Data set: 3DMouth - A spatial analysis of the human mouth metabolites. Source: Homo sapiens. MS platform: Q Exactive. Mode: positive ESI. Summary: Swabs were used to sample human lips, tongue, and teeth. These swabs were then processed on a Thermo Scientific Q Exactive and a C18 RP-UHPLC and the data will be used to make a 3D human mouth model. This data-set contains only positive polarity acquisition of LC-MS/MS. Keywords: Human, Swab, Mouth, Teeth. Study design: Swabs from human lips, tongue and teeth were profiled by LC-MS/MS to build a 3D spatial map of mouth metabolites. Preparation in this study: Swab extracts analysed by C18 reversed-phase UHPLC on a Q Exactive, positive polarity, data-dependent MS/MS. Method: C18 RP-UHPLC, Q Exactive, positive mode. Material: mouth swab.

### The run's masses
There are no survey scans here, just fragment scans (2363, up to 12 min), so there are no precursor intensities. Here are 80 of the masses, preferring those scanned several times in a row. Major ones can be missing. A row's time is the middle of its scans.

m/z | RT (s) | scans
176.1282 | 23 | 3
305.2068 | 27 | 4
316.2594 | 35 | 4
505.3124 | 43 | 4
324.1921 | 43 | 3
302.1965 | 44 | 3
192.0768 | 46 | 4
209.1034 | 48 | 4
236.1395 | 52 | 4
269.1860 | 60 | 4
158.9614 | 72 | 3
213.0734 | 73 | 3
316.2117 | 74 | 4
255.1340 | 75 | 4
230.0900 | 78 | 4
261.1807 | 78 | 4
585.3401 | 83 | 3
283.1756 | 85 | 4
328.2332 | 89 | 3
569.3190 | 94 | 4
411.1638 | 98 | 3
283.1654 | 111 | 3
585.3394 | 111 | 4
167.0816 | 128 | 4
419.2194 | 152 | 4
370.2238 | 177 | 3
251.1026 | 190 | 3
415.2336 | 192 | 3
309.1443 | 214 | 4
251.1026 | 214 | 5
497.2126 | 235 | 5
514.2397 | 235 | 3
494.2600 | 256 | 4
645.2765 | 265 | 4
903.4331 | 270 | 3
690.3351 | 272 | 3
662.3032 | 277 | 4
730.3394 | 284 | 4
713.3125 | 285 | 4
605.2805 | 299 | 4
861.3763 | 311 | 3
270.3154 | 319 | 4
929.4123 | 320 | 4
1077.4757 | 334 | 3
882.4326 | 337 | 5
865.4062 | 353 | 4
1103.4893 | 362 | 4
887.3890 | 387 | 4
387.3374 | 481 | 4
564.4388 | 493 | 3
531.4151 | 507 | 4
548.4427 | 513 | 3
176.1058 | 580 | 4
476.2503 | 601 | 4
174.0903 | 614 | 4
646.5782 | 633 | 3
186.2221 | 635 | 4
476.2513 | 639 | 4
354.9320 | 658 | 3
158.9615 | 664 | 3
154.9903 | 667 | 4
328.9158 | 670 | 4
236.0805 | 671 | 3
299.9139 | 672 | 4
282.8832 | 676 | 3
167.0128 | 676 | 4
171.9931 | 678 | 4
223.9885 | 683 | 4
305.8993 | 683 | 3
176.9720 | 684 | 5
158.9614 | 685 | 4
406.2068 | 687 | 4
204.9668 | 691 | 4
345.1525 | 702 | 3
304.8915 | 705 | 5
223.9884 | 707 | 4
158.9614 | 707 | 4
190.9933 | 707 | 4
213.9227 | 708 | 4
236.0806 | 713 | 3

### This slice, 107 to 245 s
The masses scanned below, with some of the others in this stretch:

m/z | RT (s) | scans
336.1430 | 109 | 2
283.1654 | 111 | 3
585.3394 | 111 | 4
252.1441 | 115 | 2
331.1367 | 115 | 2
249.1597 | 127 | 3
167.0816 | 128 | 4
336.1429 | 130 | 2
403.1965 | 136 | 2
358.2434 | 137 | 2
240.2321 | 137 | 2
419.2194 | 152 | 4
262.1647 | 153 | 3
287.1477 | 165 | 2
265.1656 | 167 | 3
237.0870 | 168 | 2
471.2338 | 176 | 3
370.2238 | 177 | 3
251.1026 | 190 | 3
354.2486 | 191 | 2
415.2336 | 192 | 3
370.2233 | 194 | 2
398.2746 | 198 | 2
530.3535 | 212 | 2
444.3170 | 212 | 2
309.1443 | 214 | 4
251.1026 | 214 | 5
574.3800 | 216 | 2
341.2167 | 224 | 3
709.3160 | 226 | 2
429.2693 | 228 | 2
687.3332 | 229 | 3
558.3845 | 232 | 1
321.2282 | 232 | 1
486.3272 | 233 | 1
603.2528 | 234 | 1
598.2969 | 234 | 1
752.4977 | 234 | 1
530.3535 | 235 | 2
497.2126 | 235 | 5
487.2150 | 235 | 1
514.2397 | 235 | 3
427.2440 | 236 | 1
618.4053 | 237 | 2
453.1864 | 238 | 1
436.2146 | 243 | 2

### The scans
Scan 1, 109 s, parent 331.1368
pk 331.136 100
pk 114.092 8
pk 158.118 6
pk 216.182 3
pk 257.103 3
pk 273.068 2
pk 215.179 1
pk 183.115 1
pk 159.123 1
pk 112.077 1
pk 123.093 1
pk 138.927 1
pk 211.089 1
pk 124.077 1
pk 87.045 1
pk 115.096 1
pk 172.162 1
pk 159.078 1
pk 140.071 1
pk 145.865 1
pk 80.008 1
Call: The ion is C13H24NaO8+. Another ion of the same compound would help confirm this.

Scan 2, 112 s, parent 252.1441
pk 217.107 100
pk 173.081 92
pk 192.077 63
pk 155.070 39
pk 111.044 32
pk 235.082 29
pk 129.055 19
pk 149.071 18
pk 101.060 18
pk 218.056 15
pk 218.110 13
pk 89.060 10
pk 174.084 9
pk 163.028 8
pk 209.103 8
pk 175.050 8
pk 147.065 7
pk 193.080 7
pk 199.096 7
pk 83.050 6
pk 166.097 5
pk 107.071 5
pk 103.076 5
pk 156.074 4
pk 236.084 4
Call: [M+NH4]+ of C10H18O6; a weak lead is 6-[2-(2-hydroxyethoxy)ethoxy]-6-oxohexanoic acid, O=C(O)CCCCC(=O)OCCOCCO or something close to it. Estimated probability 0.52.
Candidates for C10H18O6 [M+NH4]+, with the chance of each:
6-[2-(2-hydroxyethoxy)ethoxy]-6-oxohexanoic acid, O=C(O)CCCCC(=O)OCCOCCO: 41%
bis(2-hydroxyethyl) hexanedioate, O=C(CCCCC(=O)OCCO)OCCO: 22%
bis(2-hydroxyethyl) 3-methylpentanedioate, CC(CC(=O)OCCO)CC(=O)OCCO: 4%
not listed: 33%
Peak formulas, by exact mass:
217.107 C10H17O5+ (loss of H2O + NH3)
209.103 C8H17O6+ (loss of C2H5N)
199.096 C10H15O4+ (loss of 2 H2O + NH3)
173.081 C8H13O4+
147.065 C6H11O4+ (loss of C4H11NO2)
129.055 C6H9O3+
111.044 C6H7O2+
107.071 C4H11O3+ (loss of C6H11NO3)
103.076 C5H11O2+ (loss of C5H11NO4)
101.060 C5H9O2+ (loss of C5H13NO4)
89.060 C4H9O2+ (loss of C6H13NO4)
83.050 C5H7O+

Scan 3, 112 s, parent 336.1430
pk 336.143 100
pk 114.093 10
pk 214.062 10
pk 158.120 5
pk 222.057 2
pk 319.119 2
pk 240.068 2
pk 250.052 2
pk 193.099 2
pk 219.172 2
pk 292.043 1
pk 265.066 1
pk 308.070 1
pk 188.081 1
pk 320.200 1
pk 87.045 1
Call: Ion formula probably C16H19N5NaO2+. A better scan would help confirm this. Estimated probability 0.71.
Peak formulas, by exact mass:
336.143 C16H19N5NaO2+ precursor
319.119 C16H16N4NaO2+ (loss of NH3)
222.057 C14H8NO2+
114.093 C6H12NO+
87.045 C4H7O2+

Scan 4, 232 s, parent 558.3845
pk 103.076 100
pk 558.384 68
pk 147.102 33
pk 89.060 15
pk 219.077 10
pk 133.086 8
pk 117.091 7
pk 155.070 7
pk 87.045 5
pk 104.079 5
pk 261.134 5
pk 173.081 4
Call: Ion C26H56NO11+, likely [M+NH4]+ of C26H52O11; structure open. Estimated probability 0.85.
Candidates, with the chance of each:
COCCOCCOCCOCCOCCOCCOCCOCCOCCCCC(=O)OC(C)(C)C as [M+NH4]+ (in silico): 8%
CCCNCCOCCOCCOCCOCCOCCOCCOCCOCCOCCOCCOC as [M+H]+: 7%
COCCOCCOCCOCCOCCOCCOCCOCCOC(C)C(=O)OC(C)CC(C)C as [M+NH4]+: 3%
not listed: 82%
Peak formulas, by exact mass:
558.384 C26H56NO11+ precursor
261.134 C12H21O6+
173.081 C8H13O4+
147.102 C7H15O3+
133.086 C6H13O3+
117.091 C6H13O2+
103.076 C5H11O2+
89.060 C4H9O2+
87.045 C4H7O2+

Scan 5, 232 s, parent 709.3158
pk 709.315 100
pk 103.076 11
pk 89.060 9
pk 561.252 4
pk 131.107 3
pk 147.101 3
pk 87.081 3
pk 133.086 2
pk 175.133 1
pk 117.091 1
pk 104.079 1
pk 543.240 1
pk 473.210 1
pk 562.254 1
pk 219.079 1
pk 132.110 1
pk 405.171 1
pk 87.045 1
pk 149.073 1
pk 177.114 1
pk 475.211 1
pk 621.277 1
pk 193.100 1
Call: Ion formula probably C32H50N2NaO14+. Another ion of the same compound would help confirm this. Estimated probability 0.83.
Peak formulas, by exact mass:
709.315 C32H50N2NaO14+ precursor
177.114 C8H17O4+
175.133 C9H19O3+
149.073 C8H9N2O+
147.101 C7H15O3+
133.086 C6H13O3+
131.107 C7H15O2+
117.091 C6H13O2+
103.076 C5H11O2+
89.060 C4H9O2+
87.081 C5H11O+
87.045 C4H7O2+

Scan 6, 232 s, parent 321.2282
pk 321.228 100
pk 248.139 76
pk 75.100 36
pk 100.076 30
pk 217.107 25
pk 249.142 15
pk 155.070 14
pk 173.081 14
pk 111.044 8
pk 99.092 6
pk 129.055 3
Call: [M+H]+ of C17H28N4O2; a weak lead is CCN(CC)C(=O)Nc1ccc(C)c(NC(=O)N(CC)CC)c1 or something close to it. Estimated probability 0.51.
Candidates for C17H28N4O2 [M+H]+, with the chance of each:
CCN(CC)C(=O)Nc1ccc(C)c(NC(=O)N(CC)CC)c1: 31%
CCN(CC)C(=O)Nc1cccc(NC(=O)N(CC)CC)c1C: 4%
not listed: 65%
Peak formulas, by exact mass:
321.228 C17H29N4O2+ precursor
248.139 C13H18N3O2+ (loss of C4H11N)
111.044 C6H7O2+
100.076 C5H10NO+
99.092 C5H11N2+

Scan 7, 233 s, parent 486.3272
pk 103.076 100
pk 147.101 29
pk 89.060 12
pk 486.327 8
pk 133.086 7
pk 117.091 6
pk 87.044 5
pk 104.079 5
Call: Tentatively C=CCOCCOCCOCCOCCOCCOCCOCCOCCOCCOC (C22H44O10, [M+NH4]+). Estimated probability 0.59. Likely class: Organooxygen compounds.
Candidates for C22H44O10 [M+NH4]+, with the chance of each:
C=CCOCCOCCOCCOCCOCCOCCOCCOCCOCCOC: 59%
not listed: 41%
Peak formulas, by exact mass:
486.327 C22H48NO10+ precursor
147.101 C7H15O3+
133.086 C6H13O3+
117.091 C6H13O2+
103.076 C5H11O2+
89.060 C4H9O2+
87.044 C4H7O2+

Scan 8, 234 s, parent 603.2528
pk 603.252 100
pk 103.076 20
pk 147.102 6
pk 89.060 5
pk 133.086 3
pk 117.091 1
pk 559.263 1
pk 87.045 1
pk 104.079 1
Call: Low-mass fragments fit 89.060 C4H9O2+, 87.045 C4H7O2+. Often a marker: 89.060 (polyethylene glycol unit); isomers are possible. Tentative formulas, best first: C24H43O17+, score 0.28. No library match.

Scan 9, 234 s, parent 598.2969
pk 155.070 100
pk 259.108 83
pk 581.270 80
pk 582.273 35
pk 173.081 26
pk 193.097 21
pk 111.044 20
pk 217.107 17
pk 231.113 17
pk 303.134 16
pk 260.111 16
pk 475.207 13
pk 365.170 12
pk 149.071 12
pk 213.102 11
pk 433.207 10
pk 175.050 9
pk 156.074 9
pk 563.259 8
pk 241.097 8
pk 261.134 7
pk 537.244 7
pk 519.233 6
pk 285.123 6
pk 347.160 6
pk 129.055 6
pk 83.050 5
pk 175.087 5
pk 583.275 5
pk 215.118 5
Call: Ion formula probably C28H44N3O11+. Estimated probability 0.67.
Peak formulas, by exact mass:
581.270 C28H41N2O11+ (loss of NH3)
563.259 C28H39N2O10+ (loss of H2O + NH3)
537.244 C26H37N2O10+ (loss of C2H7NO)
519.233 C26H35N2O9+
433.207 C20H33O10+ (loss of C8H11N3O)
365.170 C18H25N2O6+
347.160 C18H23N2O5+
303.134 C16H19N2O4+
285.123 C16H17N2O3+
261.134 C12H21O6+
259.108 C14H15N2O3+
241.097 C14H13N2O2+
231.113 C13H15N2O2+
217.107 C10H17O5+
215.118 C13H15N2O+
213.102 C13H13N2O+
193.097 C10H13N2O2+
175.050 C9H7N2O2+
173.081 C8H13O4+
149.071 C8H9N2O+
129.055 C6H9O3+
111.044 C6H7O2+
83.050 C5H7O+

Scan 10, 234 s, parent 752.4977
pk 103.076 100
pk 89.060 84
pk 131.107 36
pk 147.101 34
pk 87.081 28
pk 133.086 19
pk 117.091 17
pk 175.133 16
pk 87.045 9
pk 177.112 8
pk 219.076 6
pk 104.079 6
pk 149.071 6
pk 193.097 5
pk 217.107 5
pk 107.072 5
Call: Ion C34H74NO16+, likely [M+NH4]+ of C34H70O16; structure open. Estimated probability 0.84.
Candidates for C34H70O16 [M+NH4]+, with the chance of each:
CCCOCCOCCOCCOCCOCCOCCOCCOCCOCCOCCOCCOCCOCCOCCOCCOC: 24%
COCCOCCOCCOCCOCCOCCOCCOCCOCCOCCOCCOCCOCCOCCOCCOC(C)C (in silico): 5%
not listed: 71%
Peak formulas, by exact mass:
217.107 C10H17O5+
177.112 C8H17O4+
175.133 C9H19O3+
147.101 C7H15O3+
133.086 C6H13O3+
131.107 C7H15O2+
117.091 C6H13O2+
107.072 C4H11O3+
103.076 C5H11O2+
89.060 C4H9O2+
87.081 C5H11O+
87.045 C4H7O2+

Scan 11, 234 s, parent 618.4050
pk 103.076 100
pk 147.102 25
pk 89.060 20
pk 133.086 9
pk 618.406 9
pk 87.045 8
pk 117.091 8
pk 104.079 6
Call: Tentatively C=CCOCCOCCOCCOCCOCCOCCOCCOCCOCCOCCOCCOCCOC (C28H56O13, [M+NH4]+). Estimated probability 0.57.
Candidates for C28H56O13 [M+NH4]+, with the chance of each:
C=CCOCCOCCOCCOCCOCCOCCOCCOCCOCCOCCOCCOCCOC: 57%
COCCOCCOCCOCCOCCOCCOCCOCCOCCOCCOCCOC1CCCCO1: 5%
C=COCCCOCCOCCOCCOCCOCCOCCOCCOCCOCCOCCOCCOC: 3%
not listed: 35%
Peak formulas, by exact mass:
618.406 C28H60NO13+ precursor
147.102 C7H15O3+
133.086 C6H13O3+
117.091 C6H13O2+
103.076 C5H11O2+
89.060 C4H9O2+
87.045 C4H7O2+

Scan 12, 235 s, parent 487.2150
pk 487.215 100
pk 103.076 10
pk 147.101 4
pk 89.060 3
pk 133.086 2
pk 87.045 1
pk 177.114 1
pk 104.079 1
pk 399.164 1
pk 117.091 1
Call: Ion C21H36NaO11+, likely [M+Na]+ of C21H36O11; structure open. Another ion of the same compound would help confirm this. Estimated probability 0.89.
Peak formulas, by exact mass:
487.215 C21H36NaO11+ precursor
177.114 C8H17O4+
147.101 C7H15O3+
133.086 C6H13O3+
117.091 C6H13O2+
103.076 C5H11O2+
89.060 C4H9O2+
87.045 C4H7O2+

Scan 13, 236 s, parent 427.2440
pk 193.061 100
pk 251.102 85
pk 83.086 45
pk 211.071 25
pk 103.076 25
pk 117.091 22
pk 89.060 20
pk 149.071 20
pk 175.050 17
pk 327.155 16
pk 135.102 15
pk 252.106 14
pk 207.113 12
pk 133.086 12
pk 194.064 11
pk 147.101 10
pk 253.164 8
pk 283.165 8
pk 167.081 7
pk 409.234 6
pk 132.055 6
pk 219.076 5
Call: Ion formula probably C21H35N2O7+. Estimated probability 0.81.
Peak formulas, by exact mass:
409.234 C21H33N2O6+ (loss of H2O)
327.155 C15H23N2O6+ (loss of C6H12O)
283.165 C14H23N2O4+ (loss of C7H12O3)
253.164 C11H25O6+ (loss of C10H10N2O)
251.102 C12H15N2O4+ (loss of C9H20O3)
219.076 C11H11N2O3+
211.071 C9H11N2O4+
207.113 C11H15N2O2+
193.061 C9H9N2O3+
175.050 C9H7N2O2+
167.081 C8H11N2O2+
149.071 C8H9N2O+
147.101 C7H15O3+
135.102 C6H15O3+
133.086 C6H13O3+
117.091 C6H13O2+
103.076 C5H11O2+
89.060 C4H9O2+
83.086 C6H11+

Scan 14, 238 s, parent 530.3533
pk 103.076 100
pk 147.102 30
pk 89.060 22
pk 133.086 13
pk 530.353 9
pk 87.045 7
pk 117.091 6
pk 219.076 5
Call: Tentatively C=CCOCCOCCOCCOCCOCCOCCOCCOCCOCCOCCOC (C24H48O11, [M+NH4]+). Estimated probability 0.54.
Candidates for C24H48O11 [M+NH4]+, with the chance of each:
C=CCOCCOCCOCCOCCOCCOCCOCCOCCOCCOCCOC: 54%
C=COCCCOCCOCCOCCOCCOCCOCCOCCOCCOCCOC: 3%
not listed: 43%
Peak formulas, by exact mass:
530.353 C24H52NO11+ precursor
147.102 C7H15O3+
133.086 C6H13O3+
117.091 C6H13O2+
103.076 C5H11O2+
89.060 C4H9O2+
87.045 C4H7O2+

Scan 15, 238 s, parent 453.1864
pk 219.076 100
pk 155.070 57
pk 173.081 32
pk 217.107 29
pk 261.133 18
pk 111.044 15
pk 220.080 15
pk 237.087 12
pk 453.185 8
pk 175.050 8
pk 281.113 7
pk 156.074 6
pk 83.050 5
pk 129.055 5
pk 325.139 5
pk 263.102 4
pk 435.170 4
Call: Tentative formulas, best first: C25H29N2O4S+, score 0.11. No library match.

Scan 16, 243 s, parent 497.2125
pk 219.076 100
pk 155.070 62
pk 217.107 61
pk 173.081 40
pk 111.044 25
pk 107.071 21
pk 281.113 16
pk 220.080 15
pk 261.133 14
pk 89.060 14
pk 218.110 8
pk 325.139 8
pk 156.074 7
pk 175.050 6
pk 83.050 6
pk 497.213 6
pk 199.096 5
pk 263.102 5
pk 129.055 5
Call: Reads as magnesium adduct ion (MgC17H37N4O9S+). Estimated probability 0.82.

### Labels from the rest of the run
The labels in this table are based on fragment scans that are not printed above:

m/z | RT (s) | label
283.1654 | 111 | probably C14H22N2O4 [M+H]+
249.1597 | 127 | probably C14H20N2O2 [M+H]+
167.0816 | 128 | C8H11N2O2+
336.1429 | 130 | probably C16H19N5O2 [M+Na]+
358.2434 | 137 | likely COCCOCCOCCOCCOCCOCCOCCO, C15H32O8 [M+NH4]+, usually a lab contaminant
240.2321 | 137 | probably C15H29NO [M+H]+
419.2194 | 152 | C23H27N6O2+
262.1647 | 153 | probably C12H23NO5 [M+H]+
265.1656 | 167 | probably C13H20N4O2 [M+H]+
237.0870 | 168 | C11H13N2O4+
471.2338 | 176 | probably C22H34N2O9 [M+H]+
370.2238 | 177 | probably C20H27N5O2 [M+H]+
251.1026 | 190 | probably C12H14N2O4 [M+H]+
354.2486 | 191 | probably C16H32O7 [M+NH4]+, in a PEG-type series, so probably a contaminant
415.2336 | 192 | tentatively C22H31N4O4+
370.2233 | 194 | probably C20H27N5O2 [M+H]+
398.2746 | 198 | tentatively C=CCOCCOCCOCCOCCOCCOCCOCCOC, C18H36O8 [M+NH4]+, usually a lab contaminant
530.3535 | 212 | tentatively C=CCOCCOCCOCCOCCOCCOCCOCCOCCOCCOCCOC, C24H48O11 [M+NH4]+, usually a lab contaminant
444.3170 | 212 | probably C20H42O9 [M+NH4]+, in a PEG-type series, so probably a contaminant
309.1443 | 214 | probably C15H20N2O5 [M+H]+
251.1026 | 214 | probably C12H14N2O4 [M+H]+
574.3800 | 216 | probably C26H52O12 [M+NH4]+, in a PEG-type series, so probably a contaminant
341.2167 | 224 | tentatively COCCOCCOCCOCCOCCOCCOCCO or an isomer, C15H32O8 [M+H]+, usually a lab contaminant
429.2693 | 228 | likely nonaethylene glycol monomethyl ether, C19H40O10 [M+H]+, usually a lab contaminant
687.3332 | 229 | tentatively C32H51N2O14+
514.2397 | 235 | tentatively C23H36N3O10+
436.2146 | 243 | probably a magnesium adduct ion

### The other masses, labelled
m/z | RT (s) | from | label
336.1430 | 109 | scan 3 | tentatively C16H19N5NaO2+
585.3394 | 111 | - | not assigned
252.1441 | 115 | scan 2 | tentatively 6-[2-(2-hydroxyethoxy)ethoxy]-6-oxohexanoic acid or an isomer, C10H18O6 [M+NH4]+, usually a lab contaminant
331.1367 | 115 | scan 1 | probably C13H24NaO8+
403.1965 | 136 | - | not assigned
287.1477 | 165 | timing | probably [M+Na]+ of the molecule that gives 265.1656 (C13H20N4O2)
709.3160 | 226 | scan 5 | tentatively C32H50N2NaO14+
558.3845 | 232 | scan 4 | probably C26H52O11 [M+NH4]+, in a PEG-type series, so probably a contaminant
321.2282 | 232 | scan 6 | tentatively CCN(CC)C(=O)Nc1ccc(C)c(NC(=O)N(CC)CC)c1 or an isomer, C17H28N4O2 [M+H]+
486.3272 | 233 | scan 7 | tentatively C=CCOCCOCCOCCOCCOCCOCCOCCOCCOCCOC, C22H44O10 [M+NH4]+, usually a lab contaminant
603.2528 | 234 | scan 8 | not assigned
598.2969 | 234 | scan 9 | tentatively C28H44N3O11+
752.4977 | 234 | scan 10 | probably C34H70O16 [M+NH4]+
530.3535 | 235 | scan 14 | tentatively C=CCOCCOCCOCCOCCOCCOCCOCCOCCOCCOCCOC, C24H48O11 [M+NH4]+, usually a lab contaminant
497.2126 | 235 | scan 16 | probably a magnesium adduct ion
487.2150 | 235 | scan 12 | probably C21H36O11 [M+Na]+
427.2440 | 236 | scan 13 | tentatively C21H35N2O7+
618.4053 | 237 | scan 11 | tentatively C=CCOCCOCCOCCOCCOCCOCCOCCOCCOCCOCCOCCOCCOC, C28H56O13 [M+NH4]+, usually a lab contaminant
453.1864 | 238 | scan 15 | not assigned

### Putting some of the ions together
- At 167 s, 2 masses probably come from one molecule, C13H20N4O2: 265.1656 [M+H]+ and 287.1477 [M+Na]+.